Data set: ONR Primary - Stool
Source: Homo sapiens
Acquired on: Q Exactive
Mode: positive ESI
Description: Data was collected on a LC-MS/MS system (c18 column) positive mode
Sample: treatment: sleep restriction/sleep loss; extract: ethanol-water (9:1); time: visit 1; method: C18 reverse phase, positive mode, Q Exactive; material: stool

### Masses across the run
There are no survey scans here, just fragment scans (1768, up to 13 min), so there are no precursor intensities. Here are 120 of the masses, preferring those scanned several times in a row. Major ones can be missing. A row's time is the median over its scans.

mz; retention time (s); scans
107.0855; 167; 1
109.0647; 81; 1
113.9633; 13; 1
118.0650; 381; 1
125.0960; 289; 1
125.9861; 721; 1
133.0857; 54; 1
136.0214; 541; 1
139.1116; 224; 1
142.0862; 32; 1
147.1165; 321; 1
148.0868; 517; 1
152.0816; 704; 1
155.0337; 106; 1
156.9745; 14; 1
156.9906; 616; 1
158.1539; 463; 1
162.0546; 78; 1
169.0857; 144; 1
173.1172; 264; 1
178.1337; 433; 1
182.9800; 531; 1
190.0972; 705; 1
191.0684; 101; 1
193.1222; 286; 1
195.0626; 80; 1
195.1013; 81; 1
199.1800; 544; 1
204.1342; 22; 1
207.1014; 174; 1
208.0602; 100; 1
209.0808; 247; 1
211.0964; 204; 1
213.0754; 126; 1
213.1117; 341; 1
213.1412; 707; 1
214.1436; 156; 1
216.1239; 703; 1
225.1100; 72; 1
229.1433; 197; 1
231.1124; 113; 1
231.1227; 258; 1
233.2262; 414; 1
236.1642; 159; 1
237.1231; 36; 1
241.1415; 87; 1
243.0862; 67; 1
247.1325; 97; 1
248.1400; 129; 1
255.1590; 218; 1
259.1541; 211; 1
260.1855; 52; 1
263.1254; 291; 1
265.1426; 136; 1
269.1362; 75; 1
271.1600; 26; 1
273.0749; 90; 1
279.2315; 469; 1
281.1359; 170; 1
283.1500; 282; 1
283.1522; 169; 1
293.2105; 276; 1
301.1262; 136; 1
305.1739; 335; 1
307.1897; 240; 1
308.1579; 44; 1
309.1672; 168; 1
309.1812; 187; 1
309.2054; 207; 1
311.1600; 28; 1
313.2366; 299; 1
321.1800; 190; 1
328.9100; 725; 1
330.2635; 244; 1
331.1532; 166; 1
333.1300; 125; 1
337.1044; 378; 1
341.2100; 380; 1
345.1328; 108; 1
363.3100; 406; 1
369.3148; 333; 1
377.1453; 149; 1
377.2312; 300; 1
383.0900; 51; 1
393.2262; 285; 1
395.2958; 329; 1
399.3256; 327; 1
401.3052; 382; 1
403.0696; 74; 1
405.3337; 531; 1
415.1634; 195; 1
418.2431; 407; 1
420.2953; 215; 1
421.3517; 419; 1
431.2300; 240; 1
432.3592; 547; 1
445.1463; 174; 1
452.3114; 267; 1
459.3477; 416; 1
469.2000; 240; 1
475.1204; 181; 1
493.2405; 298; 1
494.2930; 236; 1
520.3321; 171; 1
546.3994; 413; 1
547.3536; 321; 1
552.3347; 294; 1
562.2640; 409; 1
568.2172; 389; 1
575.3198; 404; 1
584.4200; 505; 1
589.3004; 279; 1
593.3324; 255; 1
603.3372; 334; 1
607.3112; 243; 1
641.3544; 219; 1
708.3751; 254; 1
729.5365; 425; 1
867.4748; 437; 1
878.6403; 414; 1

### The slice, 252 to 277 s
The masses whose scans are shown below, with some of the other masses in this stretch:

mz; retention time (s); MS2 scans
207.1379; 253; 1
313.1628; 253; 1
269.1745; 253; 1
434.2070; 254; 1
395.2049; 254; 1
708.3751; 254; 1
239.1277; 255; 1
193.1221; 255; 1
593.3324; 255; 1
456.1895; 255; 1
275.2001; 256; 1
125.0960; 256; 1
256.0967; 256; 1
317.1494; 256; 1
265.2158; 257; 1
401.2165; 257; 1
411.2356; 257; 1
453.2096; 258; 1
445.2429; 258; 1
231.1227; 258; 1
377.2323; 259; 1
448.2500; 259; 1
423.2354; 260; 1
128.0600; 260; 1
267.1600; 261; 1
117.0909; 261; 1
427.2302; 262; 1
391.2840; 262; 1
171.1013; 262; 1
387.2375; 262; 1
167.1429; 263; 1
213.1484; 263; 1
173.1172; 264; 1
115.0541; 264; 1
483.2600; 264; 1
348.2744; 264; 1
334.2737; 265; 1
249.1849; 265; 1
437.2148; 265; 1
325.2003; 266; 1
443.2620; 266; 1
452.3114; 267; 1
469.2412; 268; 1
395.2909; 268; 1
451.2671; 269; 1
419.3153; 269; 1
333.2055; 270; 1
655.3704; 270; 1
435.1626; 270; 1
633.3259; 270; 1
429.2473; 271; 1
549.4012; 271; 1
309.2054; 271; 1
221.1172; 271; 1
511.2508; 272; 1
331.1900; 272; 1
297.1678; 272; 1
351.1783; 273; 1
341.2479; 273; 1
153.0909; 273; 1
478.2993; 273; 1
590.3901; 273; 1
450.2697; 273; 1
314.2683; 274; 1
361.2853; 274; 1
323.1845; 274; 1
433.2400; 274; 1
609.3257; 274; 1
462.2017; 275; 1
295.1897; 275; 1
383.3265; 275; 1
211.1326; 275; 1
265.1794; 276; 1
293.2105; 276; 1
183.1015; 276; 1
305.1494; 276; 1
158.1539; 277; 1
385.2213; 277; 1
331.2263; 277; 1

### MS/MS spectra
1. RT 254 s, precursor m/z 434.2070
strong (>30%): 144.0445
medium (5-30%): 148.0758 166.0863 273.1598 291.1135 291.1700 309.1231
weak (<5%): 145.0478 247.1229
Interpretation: Ion C25H28N3O4+, likely [M+H]+ of C25H27N3O4; structure open. (p = 0.80)

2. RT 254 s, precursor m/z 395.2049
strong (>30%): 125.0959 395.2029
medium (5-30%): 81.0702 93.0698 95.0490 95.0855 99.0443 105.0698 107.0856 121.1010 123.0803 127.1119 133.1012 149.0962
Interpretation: Small ions: 127.1119 C8H15O+, 125.0959 C8H13O+, 107.0856 C8H11+, 99.0443 C5H7O2+, 81.0702 C6H9+. Candidate ion formulas, none certain: C21H31O7+, score 0.32. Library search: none. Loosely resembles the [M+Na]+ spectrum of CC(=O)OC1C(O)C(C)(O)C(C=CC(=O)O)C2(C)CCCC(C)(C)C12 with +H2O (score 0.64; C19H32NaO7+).

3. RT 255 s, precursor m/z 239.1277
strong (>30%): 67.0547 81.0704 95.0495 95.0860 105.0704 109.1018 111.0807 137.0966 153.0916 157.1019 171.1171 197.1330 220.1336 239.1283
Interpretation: Fragments: 157.1019 C12H13+, 81.0704 C6H9+. Ion C13H19O4+, likely [M+H]+ of C13H18O4; structure open. (p = 0.82)

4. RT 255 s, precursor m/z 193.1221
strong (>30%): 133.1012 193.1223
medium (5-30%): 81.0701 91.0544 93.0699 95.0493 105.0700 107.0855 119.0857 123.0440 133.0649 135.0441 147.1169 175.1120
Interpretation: Precursor loses H2O to 175.1120, CH2O2 to 147.1169, C2H4O2 to 133.1012. Tentatively Jasmonic acid, CCC=CCC1C(=O)CCC1CC(=O)O or a related isomer (C12H18O3, [M+H-H2O]+). (p = 0.64).
Possible structures for C12H18O3 [M+H-H2O]+ (probability):
Jasmonic acid, CCC=CCC1C(=O)CCC1CC(=O)O 0.19
none of these 0.81

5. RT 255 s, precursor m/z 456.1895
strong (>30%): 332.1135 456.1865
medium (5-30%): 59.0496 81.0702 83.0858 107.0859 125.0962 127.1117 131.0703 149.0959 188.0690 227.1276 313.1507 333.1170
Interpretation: Comes out with scan 1, and the two masses fit one molecule, C25H27N3O4, as [M+H]+ there and [M+Na]+ here. Going by this scan only: Small ions: 149.0959 C10H13O+, 125.0962 C8H13O+, 107.0859 C8H11+, 83.0858 C6H11+, 59.0496 C3H7O+. Formula: undetermined. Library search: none.

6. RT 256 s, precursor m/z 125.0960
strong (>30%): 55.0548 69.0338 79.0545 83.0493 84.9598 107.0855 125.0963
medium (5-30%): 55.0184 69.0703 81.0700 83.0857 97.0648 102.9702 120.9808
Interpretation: Precursor loses H2O to 107.0855, C3H6 to 83.0493, C2H6O to 79.0545, C4H8 to 69.0338. Ion C8H13O+, likely [M+H]+ of C8H12O; structure open. (p = 0.75)

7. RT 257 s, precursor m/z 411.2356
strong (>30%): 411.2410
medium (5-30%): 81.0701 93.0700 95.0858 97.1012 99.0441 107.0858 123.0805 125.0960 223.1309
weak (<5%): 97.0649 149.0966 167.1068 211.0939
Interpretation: Small ions: 125.0960 C8H13O+, 107.0858 C8H11+, 95.0858 C7H11+, 93.0700 C7H9+, 81.0701 C6H9+. Candidate ion formulas, none certain: C20H36NaO7+, score 0.13. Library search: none.

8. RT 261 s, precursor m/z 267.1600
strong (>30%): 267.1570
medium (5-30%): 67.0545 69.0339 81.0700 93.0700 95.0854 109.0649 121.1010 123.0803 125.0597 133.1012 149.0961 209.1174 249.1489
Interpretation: Precursor loses H2O to 249.1489. Small ions: 125.0597 C7H9O2+, 123.0803 C8H11O+, 95.0854 C7H11+, 81.0700 C6H9+, 69.0339 C4H5O+. Formula: undetermined. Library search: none. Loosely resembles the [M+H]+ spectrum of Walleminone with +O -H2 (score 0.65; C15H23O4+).

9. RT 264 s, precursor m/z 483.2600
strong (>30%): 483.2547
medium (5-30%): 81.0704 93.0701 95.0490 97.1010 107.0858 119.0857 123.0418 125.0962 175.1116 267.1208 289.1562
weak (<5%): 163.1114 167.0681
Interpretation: Small ions: 125.0962 C8H13O+, 119.0857 C9H11+, 107.0858 C8H11+, 93.0701 C7H9+, 81.0704 C6H9+. Formula: undetermined. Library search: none.

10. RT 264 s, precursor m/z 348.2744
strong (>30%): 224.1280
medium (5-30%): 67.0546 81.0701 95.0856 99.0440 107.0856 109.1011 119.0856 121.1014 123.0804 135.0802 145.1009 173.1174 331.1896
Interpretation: Tentative composition C18H38NO5+. This scan alone may not settle the call. (p = 0.84)

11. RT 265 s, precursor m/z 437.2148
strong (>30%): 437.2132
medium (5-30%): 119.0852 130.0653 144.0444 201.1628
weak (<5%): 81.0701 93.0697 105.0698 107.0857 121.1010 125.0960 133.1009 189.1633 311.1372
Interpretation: Tentative composition C21H34NaO8+. This ion alone may not settle the call. (p = 0.51)

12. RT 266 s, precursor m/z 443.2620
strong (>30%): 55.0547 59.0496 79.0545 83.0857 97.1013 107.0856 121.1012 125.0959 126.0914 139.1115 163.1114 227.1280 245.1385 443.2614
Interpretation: Small ions: 126.0914 C7H12NO+, 125.0959 C8H13O+, 121.1012 C9H13+, 83.0857 C6H11+, 59.0496 C3H7O+. Formula: undetermined. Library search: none.

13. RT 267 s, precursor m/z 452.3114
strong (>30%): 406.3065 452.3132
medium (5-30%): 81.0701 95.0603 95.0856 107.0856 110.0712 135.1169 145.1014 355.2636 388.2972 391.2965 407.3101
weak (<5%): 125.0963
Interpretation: Precursor loses CH2O2 to 406.3065. Tentative composition C24H42N3O5+. This scan alone may not settle the call. (p = 0.73)

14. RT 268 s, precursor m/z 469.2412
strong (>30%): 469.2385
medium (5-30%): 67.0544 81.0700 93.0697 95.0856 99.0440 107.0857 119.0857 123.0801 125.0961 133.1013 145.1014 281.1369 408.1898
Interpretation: Ion C22H38NaO9+, likely [M+Na]+ of C22H38O9; structure open. This scan alone may not settle the call. (p = 0.81)

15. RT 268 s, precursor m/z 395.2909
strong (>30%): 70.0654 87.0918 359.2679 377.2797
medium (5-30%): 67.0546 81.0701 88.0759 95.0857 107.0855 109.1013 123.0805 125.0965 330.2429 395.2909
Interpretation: Precursor loses H2O to 377.2797. Ion C22H39N2O4+, likely [M+H]+ of C22H38N2O4; structure open. (p = 0.80)

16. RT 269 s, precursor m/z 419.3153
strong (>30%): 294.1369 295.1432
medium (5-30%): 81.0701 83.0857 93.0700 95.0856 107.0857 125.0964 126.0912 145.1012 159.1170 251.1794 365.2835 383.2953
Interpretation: Precursor loses 2 H2O to 383.2953, 3 H2O to 365.2835. Tentative composition C26H43O4+.

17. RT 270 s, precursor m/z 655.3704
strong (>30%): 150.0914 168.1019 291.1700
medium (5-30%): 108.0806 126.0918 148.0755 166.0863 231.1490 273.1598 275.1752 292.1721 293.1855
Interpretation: Tentative composition C35H51N4O8+. (p = 0.88)

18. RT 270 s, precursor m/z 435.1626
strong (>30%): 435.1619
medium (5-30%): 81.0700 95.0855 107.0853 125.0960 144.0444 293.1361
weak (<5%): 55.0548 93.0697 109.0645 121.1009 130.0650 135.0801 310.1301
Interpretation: Small ions: 125.0960 C8H13O+, 109.0645 C7H9O+, 107.0853 C8H11+, 95.0855 C7H11+, 81.0700 C6H9+. Formula: undetermined. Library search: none.

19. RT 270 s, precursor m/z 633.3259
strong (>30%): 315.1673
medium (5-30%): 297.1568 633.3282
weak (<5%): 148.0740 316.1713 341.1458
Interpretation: Ion C33H46N4NaO7+, likely [M+Na]+ of C33H46N4O7; structure open. This ion alone may not settle the call. (p = 0.77)

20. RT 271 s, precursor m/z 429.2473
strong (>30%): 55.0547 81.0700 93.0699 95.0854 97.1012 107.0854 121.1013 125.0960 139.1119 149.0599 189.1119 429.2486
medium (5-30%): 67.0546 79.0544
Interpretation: Elutes with scan 14, and together they fit one molecule, C22H38O9, as [M+Na]+ there and [M+H-H2O]+ here. So this ion is probably C22H37O8+.

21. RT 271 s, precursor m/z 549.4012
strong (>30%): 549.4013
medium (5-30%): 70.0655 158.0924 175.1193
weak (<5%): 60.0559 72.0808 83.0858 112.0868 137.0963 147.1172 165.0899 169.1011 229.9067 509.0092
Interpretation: Tentative composition C30H53N4O5+. (p = 0.76).
Possible structures for C30H52N4O5 [M+H]+ (probability):
Arg-UDCA, CC(CCC(=O)NC(CCCNC(=N)N)C(=O)O)C1CCC2C3C(O)CC4CC(O)CCC4(C)C3CCC12C 0.08
Arg-DCA, CC(CCC(=O)NC(CCCNC(=N)N)C(=O)O)C1CCC2C3CCC4CC(O)CCC4(C)C3CC(O)C12C 0.04
none of these 0.88

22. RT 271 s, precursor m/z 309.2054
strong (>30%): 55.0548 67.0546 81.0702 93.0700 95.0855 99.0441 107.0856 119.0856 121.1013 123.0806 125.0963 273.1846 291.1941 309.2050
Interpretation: Precursor loses H2O to 291.1941, 2 H2O to 273.1846. Peaks explained: 123.0806 C8H11O+, 95.0855 C7H11+, 93.0700 C7H9+, 81.0702 C6H9+, 67.0546 C5H7+, 55.0548 C4H7+. Ion formula C18H29O4+; adduct and structure open. (p = 1.00)

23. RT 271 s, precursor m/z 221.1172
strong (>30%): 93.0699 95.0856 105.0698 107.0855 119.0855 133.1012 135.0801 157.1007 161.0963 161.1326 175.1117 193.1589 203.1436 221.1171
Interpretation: Precursor loses CH2O2 to 175.1117, C2H4O2 to 161.0963, CH2O2 + H2O to 157.1007. Ion formula C13H17O3+; adduct and structure open. This scan alone may not settle the call. (p = 0.98)

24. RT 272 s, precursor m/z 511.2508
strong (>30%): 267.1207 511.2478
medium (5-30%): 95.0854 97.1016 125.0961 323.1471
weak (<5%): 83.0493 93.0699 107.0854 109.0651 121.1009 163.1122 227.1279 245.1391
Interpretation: Small ions: 163.1122 C11H15O+, 125.0961 C8H13O+, 107.0854 C8H11+, 97.1016 C7H13+, 95.0854 C7H11+. Candidate ion formulas, none certain: C24H40NaO10+, score 0.29. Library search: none.

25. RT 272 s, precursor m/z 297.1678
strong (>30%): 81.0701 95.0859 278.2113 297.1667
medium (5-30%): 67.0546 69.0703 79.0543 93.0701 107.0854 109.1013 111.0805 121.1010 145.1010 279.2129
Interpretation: Small ions: 109.1013 C8H13+, 107.0854 C8H11+, 95.0859 C7H11+, 81.0701 C6H9+, 67.0546 C5H7+. Formula: undetermined. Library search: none.

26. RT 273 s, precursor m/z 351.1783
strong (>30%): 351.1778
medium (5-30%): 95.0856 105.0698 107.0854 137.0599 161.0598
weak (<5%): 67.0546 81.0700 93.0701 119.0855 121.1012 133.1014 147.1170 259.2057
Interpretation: Small ions: 137.0599 C8H9O2+, 107.0854 C8H11+, 105.0698 C8H9+, 95.0856 C7H11+, 93.0701 C7H9+. Formula: undetermined. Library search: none.

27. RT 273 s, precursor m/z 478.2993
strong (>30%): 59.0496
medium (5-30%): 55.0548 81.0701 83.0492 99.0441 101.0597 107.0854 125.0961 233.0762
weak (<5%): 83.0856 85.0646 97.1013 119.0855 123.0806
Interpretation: Ion C23H44NO9+, likely [M+NH4]+ of C23H40O9; structure open. (p = 0.84)

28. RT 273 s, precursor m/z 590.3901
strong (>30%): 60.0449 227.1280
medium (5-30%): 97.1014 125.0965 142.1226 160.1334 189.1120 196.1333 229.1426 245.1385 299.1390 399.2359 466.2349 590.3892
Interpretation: Small ions: 160.1334 C8H18NO2+, 142.1226 C8H16NO+, 125.0965 C8H13O+, 97.1014 C7H13+, 60.0449 C2H6NO+. Formula: undetermined. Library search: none.

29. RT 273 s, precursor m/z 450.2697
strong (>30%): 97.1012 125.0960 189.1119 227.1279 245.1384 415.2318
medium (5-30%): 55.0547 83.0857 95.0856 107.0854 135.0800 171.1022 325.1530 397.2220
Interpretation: Tentative composition C21H40NO9+.

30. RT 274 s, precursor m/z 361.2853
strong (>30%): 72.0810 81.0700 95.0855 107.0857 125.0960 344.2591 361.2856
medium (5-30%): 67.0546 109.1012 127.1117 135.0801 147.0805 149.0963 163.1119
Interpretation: Precursor loses NH3 to 344.2591. Ion formula C22H37N2O2+; adduct and structure open. This scan alone may not settle the call. (p = 0.96)

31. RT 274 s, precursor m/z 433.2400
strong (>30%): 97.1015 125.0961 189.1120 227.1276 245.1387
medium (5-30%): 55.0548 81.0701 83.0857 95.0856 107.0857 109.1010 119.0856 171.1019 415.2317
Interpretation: Small ions: 171.1019 C9H15O3+, 125.0961 C8H13O+, 119.0856 C9H11+, 107.0857 C8H11+, 97.1015 C7H13+. Formula: undetermined. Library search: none.

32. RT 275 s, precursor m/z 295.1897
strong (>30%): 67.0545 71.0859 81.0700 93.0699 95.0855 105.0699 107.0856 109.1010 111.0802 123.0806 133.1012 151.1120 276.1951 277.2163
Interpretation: Ion C17H27O4+, likely [M+H]+ of C17H26O4; structure open. This scan alone may not settle the call. (p = 0.85)

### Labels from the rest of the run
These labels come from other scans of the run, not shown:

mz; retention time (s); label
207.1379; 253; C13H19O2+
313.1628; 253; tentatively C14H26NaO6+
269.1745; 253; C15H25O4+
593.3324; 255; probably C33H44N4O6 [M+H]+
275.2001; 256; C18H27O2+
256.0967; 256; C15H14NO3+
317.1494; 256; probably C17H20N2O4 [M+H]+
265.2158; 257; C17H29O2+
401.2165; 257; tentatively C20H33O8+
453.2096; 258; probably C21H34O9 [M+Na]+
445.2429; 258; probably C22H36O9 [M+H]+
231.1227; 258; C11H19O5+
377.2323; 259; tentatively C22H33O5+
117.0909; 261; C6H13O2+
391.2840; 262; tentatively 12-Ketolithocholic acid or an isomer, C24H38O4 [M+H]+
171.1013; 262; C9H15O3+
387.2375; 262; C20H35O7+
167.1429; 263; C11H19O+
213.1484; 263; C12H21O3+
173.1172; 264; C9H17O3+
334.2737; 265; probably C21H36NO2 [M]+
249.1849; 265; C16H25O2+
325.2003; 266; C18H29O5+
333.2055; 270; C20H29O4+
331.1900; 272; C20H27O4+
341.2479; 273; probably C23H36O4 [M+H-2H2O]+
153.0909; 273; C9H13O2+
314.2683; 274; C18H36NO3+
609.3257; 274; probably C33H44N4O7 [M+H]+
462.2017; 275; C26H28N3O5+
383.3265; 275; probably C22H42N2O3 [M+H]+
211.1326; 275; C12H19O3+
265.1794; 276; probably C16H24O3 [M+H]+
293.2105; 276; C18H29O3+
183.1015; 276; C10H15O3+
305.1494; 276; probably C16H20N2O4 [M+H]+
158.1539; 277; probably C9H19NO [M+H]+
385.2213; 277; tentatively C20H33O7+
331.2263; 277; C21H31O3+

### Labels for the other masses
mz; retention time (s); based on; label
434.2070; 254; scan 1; probably C25H27N3O4 [M+H]+
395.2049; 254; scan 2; unassigned
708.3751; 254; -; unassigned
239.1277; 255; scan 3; probably C13H18O4 [M+H]+
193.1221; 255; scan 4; tentatively Jasmonic acid or an isomer, C12H18O3 [M+H-H2O]+
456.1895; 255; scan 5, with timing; probably [M+Na]+ of the molecule that gives 434.2070 (C25H27N3O4)
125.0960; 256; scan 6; probably C8H12O [M+H]+
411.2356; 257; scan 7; unassigned
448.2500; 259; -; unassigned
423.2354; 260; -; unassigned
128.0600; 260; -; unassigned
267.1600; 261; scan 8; unassigned
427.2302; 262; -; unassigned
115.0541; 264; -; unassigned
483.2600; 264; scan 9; unassigned
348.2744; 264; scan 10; tentatively C18H38NO5+
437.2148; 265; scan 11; tentatively C21H34NaO8+
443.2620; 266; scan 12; unassigned
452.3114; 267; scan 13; tentatively C24H42N3O5+
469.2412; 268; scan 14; probably C22H38O9 [M+Na]+
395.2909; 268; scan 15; probably C22H38N2O4 [M+H]+
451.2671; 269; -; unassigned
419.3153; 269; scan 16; tentatively C26H43O4+
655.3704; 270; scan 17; tentatively C35H51N4O8+
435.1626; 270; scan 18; unassigned
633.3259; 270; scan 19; probably C33H46N4O7 [M+Na]+
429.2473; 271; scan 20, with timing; probably [M+H-H2O]+ of the molecule that gives 469.2412 (C22H38O9)
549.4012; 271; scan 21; tentatively C30H53N4O5+
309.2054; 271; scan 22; C18H29O4+
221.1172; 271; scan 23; probably C13H17O3+
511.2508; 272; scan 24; unassigned
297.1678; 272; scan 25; unassigned
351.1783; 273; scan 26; unassigned
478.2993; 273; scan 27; probably C23H40O9 [M+NH4]+
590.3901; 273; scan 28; unassigned
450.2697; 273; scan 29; tentatively C21H40NO9+
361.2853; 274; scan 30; probably C22H37N2O2+
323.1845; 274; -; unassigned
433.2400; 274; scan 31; unassigned
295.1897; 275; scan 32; probably C17H26O4 [M+H]+

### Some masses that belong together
- At 254 s, 2 masses probably come from one molecule, C25H27N3O4: 434.2070 [M+H]+ and 456.1895 [M+Na]+.
- At 268 s, 2 masses probably come from one molecule, C22H38O9: 469.2412 [M+Na]+ and 429.2473 [M+H-H2O]+.